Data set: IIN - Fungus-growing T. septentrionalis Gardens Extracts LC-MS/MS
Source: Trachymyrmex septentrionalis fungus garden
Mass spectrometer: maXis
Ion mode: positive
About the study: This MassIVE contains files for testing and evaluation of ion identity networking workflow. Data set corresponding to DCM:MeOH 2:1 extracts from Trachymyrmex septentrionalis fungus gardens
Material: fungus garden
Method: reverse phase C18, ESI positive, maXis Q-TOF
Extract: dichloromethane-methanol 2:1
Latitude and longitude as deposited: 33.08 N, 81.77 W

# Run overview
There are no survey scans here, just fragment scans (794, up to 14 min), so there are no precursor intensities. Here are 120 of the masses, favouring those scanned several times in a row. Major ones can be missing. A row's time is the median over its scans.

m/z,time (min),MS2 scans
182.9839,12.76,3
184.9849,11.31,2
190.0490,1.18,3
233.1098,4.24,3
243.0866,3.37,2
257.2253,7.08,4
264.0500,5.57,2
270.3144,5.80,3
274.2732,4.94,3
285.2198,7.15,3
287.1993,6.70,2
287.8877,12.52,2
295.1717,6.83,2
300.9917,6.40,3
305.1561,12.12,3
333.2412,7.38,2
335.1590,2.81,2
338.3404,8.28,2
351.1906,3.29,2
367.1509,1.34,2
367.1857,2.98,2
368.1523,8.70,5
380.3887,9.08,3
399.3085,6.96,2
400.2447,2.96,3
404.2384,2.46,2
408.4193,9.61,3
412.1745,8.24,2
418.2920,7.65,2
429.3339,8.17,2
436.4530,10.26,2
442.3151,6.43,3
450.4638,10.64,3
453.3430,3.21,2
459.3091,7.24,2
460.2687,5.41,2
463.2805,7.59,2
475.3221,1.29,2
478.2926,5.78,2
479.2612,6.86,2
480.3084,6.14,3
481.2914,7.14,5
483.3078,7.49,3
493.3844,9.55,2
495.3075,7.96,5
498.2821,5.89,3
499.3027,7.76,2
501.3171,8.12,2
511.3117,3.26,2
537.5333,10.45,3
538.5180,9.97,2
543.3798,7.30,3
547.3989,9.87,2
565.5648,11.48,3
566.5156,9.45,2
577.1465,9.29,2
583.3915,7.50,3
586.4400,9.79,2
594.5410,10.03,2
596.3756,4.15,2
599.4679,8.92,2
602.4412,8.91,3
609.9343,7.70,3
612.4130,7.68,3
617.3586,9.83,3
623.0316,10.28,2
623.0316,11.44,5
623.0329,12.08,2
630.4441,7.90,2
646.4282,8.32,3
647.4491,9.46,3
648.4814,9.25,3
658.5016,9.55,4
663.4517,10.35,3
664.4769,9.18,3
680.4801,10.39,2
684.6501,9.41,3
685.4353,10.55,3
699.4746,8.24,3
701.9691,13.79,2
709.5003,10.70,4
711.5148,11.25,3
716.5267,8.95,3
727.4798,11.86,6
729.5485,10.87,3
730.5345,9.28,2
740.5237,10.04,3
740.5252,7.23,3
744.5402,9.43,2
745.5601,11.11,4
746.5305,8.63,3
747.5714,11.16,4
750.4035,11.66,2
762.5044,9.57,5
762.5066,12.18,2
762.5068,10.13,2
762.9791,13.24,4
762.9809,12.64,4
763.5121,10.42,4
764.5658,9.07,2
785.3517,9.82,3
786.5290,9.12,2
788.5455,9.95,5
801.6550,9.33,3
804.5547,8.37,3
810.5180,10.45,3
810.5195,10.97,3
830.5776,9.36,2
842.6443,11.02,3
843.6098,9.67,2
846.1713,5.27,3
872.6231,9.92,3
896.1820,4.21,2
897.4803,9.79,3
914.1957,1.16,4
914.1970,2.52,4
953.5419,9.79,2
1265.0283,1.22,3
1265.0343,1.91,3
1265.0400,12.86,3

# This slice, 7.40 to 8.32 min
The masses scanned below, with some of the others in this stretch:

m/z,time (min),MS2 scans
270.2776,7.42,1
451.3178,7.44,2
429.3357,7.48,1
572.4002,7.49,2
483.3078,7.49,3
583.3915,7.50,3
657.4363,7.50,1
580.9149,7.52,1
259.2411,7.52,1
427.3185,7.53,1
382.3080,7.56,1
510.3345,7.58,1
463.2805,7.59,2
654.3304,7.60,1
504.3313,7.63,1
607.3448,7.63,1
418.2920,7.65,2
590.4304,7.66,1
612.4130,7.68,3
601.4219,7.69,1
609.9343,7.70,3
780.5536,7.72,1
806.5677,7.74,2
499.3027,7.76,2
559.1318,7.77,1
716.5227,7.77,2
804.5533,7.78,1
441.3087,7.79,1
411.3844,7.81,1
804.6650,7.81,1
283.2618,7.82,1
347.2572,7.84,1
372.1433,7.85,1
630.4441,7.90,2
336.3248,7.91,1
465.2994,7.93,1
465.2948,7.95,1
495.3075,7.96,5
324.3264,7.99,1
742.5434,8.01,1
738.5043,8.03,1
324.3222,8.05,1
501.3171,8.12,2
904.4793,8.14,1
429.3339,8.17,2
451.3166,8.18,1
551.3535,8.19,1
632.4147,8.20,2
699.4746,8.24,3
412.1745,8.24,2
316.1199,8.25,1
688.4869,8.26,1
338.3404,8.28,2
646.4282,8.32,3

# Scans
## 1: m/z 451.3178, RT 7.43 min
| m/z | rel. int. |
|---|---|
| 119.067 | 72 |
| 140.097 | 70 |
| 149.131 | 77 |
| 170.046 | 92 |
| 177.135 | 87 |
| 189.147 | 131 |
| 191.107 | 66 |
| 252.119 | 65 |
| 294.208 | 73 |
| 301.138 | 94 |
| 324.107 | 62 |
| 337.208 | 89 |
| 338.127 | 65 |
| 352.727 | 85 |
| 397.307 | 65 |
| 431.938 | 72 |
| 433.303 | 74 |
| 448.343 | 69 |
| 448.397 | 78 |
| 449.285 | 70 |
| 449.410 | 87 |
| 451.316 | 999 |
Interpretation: The ion is C28H44NaO3+. This ion alone may not settle the call.

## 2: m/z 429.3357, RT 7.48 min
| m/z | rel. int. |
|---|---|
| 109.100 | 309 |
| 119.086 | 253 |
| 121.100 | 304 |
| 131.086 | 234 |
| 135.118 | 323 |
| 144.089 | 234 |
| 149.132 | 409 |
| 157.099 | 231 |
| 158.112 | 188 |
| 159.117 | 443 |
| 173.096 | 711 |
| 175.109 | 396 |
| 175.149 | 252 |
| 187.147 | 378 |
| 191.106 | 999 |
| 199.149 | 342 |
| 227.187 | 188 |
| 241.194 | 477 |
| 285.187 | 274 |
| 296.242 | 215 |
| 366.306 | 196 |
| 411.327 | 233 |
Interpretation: Ion C28H45O3+, likely [M+H]+ of C28H44O3; structure open. Confidence 0.85. Class: Steroids and steroid derivatives.
Possible structures for C28H44O3 [M+H]+ (probability):
- 0.44 Ergosterol peroxide, CC(C)C(C)C=CC(C)C1CCC2C1(C)CCC1C23C=CC2(CC(O)CCC12C)OO3
- 0.17 3beta,5alpha-dihydroxyergosta-7,22-dien-6-one, CC(C)C(C)C=CC(C)C1CCC2C3=CC(=O)C4(O)CC(O)CCC4(C)C3CCC21C
- 0.39 something else
Assigned peaks:
- m/z 109.100 C8H13+
- m/z 119.086 C9H11+
- m/z 131.086 C10H11+
- m/z 135.118 C10H15+
- m/z 149.132 C11H17+
- m/z 159.117 C12H15+
- m/z 173.096 C12H13O+
- m/z 175.149 C13H19+
- m/z 187.147 C14H19+
- m/z 191.106 C12H15O2+
- m/z 199.149 C15H19+
- m/z 241.194 C18H25+
- m/z 285.187 C19H25O2+
- m/z 411.327 C28H43O2+ loss of H2O

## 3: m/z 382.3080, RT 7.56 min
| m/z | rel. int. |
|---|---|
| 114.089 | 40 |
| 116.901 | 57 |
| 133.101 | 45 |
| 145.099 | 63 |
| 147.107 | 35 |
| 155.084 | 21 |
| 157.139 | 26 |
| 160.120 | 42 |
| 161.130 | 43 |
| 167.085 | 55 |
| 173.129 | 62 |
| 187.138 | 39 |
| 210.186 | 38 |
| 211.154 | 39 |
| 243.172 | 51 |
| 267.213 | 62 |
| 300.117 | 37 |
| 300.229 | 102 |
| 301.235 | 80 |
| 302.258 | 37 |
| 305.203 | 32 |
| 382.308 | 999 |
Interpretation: The ion is C26H40NO+. This scan alone may not settle the call.

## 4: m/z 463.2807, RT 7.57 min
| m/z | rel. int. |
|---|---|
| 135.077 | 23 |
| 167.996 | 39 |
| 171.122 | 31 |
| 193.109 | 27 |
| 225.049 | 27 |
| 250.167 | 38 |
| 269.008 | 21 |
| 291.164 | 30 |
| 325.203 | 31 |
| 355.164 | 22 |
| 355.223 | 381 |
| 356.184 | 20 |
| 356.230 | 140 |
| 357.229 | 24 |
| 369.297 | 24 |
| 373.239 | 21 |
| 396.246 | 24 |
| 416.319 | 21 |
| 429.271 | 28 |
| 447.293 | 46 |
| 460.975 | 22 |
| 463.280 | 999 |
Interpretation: Best ion formula, uncertain: C28H40NaO4+. This scan alone may not settle the call. Confidence 0.73.
Possible structures for C28H40O4 [M+Na]+ (probability):
- 0.26 Jiangxienone, CC(C)C(C)C=CC(C)C1CCC2C(=CC(=O)OC3(C)CCC=CC3=O)C(=O)CCC21C
- 0.74 something else
Assigned peaks:
- m/z 135.077 C7H12NaO+
- m/z 355.223 C21H32NaO3+
- m/z 373.239 C23H33O4+ loss of C5H7Na
- m/z 463.280 precursor

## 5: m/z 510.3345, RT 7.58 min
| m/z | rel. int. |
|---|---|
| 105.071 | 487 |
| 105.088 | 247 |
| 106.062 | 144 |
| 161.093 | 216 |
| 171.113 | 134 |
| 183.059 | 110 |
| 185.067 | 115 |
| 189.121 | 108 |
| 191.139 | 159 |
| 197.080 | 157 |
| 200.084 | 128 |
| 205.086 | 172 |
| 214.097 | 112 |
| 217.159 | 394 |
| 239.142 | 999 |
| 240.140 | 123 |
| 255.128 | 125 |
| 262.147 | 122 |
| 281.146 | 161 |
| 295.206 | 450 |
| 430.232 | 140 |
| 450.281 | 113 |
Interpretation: Ion C35H44NO2+, likely [M+NH4]+ of C35H40O2; structure open. This scan alone may not settle the call. Confidence 0.70.
Assigned peaks:
- m/z 105.071 C8H9+
- m/z 217.159 C15H21O+
- m/z 239.142 C17H19O+
- m/z 240.140 C16H18NO+
- m/z 295.206 C21H27O+
- m/z 450.281 C32H36NO+ loss of C3H8O

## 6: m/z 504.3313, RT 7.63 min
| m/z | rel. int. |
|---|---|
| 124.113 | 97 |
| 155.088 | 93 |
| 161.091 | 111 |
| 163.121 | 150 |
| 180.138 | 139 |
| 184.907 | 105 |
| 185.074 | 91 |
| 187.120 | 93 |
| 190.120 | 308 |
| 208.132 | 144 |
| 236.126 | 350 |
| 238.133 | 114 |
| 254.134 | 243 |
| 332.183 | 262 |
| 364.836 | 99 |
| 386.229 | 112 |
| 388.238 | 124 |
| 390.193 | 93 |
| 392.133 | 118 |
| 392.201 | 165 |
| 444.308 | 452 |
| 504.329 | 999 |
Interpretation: Ion C27H47NNaO6+, likely [M+Na]+ of C27H47NO6; structure open. This scan alone may not settle the call. Confidence 0.86.
Assigned peaks:
- m/z 124.113 C8H14N+
- m/z 180.138 C11H18NO+
- m/z 190.120 C10H17NNaO+
- m/z 236.126 C11H19NNaO3+
- m/z 254.134 C11H21NNaO4+
- m/z 332.183 C17H27NNaO4+
- m/z 386.229 C21H33NNaO4+
- m/z 392.201 C19H31NNaO6+
- m/z 444.308 C25H43NNaO4+ loss of C2H4O2

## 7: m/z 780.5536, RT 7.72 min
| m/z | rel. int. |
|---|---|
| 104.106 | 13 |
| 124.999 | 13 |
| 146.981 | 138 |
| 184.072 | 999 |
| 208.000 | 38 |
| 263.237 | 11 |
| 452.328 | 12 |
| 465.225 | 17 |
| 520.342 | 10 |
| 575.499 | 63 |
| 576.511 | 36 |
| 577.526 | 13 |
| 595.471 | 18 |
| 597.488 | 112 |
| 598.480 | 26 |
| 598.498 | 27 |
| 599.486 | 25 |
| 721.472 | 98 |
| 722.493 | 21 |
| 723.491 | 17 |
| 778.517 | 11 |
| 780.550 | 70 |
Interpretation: Best ion formula, uncertain: C42H80NNaO8P+. Confidence 0.62.
Assigned peaks:
- m/z 146.981 C2H5NaO4P+
- m/z 721.472 C39H71NaO8P+ loss of C3H9N
- m/z 780.550 precursor

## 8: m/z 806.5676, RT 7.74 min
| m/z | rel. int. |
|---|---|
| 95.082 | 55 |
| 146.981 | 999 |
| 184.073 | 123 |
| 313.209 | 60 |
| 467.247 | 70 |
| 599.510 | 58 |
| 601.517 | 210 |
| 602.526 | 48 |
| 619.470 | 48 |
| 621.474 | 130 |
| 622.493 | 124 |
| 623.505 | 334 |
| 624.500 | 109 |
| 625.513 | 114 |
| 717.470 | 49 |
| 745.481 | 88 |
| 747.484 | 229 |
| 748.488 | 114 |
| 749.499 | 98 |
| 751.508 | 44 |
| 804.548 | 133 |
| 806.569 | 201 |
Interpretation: Best ion formula, uncertain: C46H81NO8P+.

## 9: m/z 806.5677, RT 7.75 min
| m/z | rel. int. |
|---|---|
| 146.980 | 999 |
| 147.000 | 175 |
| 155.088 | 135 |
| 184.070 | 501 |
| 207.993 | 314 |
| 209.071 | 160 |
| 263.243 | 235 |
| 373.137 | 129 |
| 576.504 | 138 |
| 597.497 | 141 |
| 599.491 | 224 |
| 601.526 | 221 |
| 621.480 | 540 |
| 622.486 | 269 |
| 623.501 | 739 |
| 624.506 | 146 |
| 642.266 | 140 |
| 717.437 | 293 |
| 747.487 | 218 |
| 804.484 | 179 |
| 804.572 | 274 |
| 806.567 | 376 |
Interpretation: Best ion formula, uncertain: C46H81NO8P+.

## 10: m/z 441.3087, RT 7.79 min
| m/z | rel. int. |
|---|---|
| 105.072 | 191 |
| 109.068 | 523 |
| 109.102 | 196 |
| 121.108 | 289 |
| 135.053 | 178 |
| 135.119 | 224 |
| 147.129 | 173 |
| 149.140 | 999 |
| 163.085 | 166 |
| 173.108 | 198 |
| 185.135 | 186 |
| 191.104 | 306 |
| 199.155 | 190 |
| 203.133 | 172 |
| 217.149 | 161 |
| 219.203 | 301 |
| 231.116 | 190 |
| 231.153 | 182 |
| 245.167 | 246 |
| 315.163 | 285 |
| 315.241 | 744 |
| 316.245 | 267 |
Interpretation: Fragments with one fitting formula: 149.140 C5H17N4O+, 109.102 C8H13+.

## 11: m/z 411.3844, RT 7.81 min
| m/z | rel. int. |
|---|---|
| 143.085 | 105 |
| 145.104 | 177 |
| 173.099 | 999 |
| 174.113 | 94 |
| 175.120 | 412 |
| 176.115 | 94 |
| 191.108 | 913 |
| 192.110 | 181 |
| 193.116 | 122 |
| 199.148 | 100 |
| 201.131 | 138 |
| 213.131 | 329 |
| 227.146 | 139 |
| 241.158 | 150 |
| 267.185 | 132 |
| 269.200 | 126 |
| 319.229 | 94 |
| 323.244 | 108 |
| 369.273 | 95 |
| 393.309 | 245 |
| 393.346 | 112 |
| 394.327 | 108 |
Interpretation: Fragments with one fitting formula: 143.085 C11H11+.

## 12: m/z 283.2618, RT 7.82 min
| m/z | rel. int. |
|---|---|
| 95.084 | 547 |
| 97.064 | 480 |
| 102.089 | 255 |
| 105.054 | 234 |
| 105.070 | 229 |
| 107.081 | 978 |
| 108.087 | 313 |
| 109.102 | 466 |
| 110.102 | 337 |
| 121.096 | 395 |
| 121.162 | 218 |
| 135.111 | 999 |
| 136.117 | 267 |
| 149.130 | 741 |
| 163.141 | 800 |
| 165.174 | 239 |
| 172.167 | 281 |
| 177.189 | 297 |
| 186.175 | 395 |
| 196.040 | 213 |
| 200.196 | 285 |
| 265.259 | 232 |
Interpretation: Best ion formula, uncertain: C18H35O2+. Some main peaks are unassigned, so the spectrum may be mixed.

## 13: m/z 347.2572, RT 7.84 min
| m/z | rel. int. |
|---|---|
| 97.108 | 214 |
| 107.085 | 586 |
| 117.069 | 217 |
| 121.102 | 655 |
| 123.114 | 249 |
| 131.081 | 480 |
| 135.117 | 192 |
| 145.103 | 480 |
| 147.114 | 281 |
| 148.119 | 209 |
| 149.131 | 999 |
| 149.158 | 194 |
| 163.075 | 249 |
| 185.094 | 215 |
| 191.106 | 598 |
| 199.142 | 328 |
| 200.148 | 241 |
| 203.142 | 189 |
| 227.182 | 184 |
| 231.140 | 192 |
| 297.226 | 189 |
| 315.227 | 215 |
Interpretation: The ion is C22H35O3+. Some main peaks are unassigned, so the spectrum may be mixed.

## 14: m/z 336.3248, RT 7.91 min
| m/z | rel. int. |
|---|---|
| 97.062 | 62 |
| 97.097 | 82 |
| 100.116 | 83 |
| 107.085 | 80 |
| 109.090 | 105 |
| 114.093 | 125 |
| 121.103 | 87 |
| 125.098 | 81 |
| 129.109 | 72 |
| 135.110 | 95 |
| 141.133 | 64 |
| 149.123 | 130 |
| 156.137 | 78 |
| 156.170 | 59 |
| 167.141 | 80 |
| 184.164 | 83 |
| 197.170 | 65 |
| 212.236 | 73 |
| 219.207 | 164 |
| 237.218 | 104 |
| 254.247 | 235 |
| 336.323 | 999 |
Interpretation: Best ion formula, uncertain: C22H42NO+. This scan alone may not settle the call.

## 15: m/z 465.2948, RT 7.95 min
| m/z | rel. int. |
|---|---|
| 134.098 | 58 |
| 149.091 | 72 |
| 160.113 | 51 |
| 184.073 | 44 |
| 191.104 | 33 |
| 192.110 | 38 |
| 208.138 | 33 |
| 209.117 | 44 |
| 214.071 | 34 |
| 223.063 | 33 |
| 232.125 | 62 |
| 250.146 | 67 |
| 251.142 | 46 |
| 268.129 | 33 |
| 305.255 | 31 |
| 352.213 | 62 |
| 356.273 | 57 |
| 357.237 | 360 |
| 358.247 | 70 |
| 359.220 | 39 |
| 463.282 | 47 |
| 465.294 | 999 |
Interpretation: Ranked ion formulas (unconfirmed): C25H41N2O6+, score 0.28. Fragments with one fitting formula: 160.113 C11H14N+, 149.091 C5H13N2O3+.

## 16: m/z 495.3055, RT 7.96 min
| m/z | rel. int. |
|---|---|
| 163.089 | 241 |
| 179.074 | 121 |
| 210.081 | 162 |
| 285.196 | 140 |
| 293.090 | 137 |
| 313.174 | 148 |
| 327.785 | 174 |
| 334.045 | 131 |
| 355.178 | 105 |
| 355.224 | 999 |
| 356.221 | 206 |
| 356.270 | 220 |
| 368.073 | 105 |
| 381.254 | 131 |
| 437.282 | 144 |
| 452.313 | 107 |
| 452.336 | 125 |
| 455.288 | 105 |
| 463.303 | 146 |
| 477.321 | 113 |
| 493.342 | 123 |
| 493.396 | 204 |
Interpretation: Best ion formula, uncertain: C29H44NaO5+. This scan alone may not settle the call.

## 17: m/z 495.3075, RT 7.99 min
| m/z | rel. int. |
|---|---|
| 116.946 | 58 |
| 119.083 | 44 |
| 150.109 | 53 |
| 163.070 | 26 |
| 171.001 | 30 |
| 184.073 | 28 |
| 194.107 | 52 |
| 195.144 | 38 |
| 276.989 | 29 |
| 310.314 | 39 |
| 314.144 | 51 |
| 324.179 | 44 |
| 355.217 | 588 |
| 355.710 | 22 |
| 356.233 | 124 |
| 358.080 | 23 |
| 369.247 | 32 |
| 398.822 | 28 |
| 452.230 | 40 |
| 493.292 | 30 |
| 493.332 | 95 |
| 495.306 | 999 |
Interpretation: Best ion formula, uncertain: C29H44NaO5+. This scan alone may not settle the call.

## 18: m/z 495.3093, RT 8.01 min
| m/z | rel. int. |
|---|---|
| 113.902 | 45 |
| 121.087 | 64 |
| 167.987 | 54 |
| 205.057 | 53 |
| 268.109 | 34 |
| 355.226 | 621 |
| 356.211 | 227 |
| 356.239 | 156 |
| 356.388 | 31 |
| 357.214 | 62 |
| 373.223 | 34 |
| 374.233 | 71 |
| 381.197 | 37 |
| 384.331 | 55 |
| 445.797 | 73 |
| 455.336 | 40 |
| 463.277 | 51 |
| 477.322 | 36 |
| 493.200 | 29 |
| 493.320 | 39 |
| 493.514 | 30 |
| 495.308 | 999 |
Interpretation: Ion C29H44NaO5+, likely [M+Na]+ of C29H44O5; structure open. This scan alone may not settle the call. Confidence 0.75.

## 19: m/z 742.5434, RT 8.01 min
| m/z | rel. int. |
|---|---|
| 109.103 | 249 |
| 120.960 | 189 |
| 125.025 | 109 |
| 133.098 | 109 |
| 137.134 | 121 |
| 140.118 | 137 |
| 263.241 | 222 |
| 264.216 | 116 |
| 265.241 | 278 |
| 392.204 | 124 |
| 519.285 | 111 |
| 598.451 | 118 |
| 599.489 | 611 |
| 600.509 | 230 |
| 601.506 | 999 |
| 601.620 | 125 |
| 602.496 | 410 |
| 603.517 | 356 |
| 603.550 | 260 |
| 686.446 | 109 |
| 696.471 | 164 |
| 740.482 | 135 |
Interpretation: Best ion formula, uncertain: C41H77NO8P+. This scan alone may not settle the call.

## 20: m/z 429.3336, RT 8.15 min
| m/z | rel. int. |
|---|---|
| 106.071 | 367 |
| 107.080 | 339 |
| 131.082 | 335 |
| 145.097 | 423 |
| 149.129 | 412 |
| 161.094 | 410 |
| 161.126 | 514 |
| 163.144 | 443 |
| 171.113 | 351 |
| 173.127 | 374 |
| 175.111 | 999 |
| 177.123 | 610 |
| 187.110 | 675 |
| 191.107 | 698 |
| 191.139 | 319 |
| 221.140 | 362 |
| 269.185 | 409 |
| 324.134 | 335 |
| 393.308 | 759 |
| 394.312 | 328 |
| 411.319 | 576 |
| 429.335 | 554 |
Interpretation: Best ion formula, uncertain: C28H45O3+. Some main peaks are unassigned, so the spectrum may be mixed.

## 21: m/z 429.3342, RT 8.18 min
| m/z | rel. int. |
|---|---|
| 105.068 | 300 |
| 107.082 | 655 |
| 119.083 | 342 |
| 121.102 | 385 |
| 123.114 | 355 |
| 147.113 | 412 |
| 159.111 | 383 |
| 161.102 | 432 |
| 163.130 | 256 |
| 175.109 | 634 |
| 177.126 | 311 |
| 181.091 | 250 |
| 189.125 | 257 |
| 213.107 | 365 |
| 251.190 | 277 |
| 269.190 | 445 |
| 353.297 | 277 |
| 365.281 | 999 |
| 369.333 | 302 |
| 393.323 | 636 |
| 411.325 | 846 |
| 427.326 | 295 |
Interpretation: Best ion formula, uncertain: C28H45O3+. Some main peaks are unassigned, so the spectrum may be mixed.

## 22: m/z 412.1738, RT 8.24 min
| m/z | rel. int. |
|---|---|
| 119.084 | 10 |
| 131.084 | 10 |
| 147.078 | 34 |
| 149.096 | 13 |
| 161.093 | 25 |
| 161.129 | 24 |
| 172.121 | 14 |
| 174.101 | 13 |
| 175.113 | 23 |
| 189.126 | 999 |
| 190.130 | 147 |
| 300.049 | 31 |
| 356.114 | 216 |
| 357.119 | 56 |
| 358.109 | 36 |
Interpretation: Reads as metal adduct ion. Confidence 0.54.

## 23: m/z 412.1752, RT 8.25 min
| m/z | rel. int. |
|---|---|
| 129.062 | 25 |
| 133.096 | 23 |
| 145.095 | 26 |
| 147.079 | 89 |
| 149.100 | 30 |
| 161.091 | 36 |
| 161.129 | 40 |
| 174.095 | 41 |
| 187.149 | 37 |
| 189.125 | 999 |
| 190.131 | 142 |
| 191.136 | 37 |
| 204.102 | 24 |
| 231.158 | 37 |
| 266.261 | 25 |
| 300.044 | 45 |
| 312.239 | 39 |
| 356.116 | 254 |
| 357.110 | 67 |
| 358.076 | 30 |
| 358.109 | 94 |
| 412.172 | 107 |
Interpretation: Reads as metal adduct ion. Confidence 0.54.

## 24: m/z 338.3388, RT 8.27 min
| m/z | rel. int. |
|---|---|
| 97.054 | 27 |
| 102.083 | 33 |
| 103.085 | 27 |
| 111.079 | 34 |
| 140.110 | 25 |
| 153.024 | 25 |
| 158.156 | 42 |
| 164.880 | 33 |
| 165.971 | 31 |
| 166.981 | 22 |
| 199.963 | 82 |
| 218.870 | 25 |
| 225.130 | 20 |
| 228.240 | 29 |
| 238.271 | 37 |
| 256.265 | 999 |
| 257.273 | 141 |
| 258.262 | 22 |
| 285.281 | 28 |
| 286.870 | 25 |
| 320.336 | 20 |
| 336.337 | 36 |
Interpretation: [M+H]+ of C22H43NO; a weak lead is N-cyclohexylhexadecanamide, CCCCCCCCCCCCCCCC(=O)NC1CCCCC1 or something close to it. Confidence 0.70. Class: Fatty Acyls. This scan alone may not settle the call.
Assigned peaks:
- m/z 256.265 C16H34NO+ loss of C6H10

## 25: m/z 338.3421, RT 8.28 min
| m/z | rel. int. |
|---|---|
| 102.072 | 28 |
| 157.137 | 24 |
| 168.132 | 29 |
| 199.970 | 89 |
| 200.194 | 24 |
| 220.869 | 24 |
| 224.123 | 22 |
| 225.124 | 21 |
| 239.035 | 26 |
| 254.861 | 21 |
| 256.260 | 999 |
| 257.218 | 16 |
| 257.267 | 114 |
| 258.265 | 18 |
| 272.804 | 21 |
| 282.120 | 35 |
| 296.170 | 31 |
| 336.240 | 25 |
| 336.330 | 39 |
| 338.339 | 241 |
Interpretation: The ion is C22H44NO+. This scan alone may not settle the call. Some main peaks are unassigned, so the spectrum may be mixed.

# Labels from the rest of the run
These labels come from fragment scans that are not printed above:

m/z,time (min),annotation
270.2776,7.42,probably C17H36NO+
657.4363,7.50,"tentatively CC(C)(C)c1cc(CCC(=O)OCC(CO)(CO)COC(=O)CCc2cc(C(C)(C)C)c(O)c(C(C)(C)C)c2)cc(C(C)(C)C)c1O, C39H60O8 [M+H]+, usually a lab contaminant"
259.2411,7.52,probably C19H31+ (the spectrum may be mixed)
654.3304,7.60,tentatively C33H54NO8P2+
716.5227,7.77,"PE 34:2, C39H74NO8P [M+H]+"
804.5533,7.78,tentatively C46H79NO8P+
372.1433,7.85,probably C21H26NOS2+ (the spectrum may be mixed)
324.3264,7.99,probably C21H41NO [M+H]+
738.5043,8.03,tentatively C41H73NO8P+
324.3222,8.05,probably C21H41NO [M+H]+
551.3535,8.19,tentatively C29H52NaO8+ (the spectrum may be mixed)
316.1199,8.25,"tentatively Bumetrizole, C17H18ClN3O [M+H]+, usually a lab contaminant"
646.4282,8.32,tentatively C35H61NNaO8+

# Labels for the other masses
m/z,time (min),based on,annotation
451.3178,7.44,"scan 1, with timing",probably [M+Na]+ of the molecule that gives 429.3357 (C28H44O3)
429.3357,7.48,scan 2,probably C28H44O3 [M+H]+
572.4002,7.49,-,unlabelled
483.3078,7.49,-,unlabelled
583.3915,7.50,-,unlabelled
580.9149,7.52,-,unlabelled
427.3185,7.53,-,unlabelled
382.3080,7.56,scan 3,probably C26H40NO+
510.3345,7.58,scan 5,probably C35H40O2 [M+NH4]+
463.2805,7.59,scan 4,tentatively C28H40NaO4+
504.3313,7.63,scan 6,probably C27H47NO6 [M+Na]+
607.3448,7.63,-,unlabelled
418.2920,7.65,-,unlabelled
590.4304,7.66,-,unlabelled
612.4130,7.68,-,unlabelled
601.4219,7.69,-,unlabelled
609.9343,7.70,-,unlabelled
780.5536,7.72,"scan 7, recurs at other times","tentatively C42H80NNaO8P+ (perhaps background, or a peak's tail)"
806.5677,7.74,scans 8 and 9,tentatively C46H81NO8P+
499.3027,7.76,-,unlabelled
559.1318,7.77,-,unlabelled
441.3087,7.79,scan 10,unlabelled
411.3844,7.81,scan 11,unlabelled
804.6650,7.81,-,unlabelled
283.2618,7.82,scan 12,tentatively C18H35O2+ (the spectrum may be mixed)
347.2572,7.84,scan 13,probably C22H35O3+ (the spectrum may be mixed)
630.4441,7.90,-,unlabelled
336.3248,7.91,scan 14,tentatively C22H42NO+
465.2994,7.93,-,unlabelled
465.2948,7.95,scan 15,unlabelled
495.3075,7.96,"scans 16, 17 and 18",probably C29H44O5 [M+Na]+
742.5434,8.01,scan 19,tentatively C41H77NO8P+
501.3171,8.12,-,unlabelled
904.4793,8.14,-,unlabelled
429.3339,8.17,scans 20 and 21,tentatively C28H45O3+ (the spectrum may be mixed)
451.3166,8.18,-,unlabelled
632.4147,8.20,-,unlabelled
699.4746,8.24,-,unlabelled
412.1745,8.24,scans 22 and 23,probably a metal adduct ion
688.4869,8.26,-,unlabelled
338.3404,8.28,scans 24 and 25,"tentatively N-cyclohexylhexadecanamide or an isomer, C22H43NO [M+H]+, usually a lab contaminant"

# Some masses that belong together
- At 7.48 min, 2 masses probably come from one molecule, C28H44O3: 429.3357 [M+H]+ and 451.3178 [M+Na]+.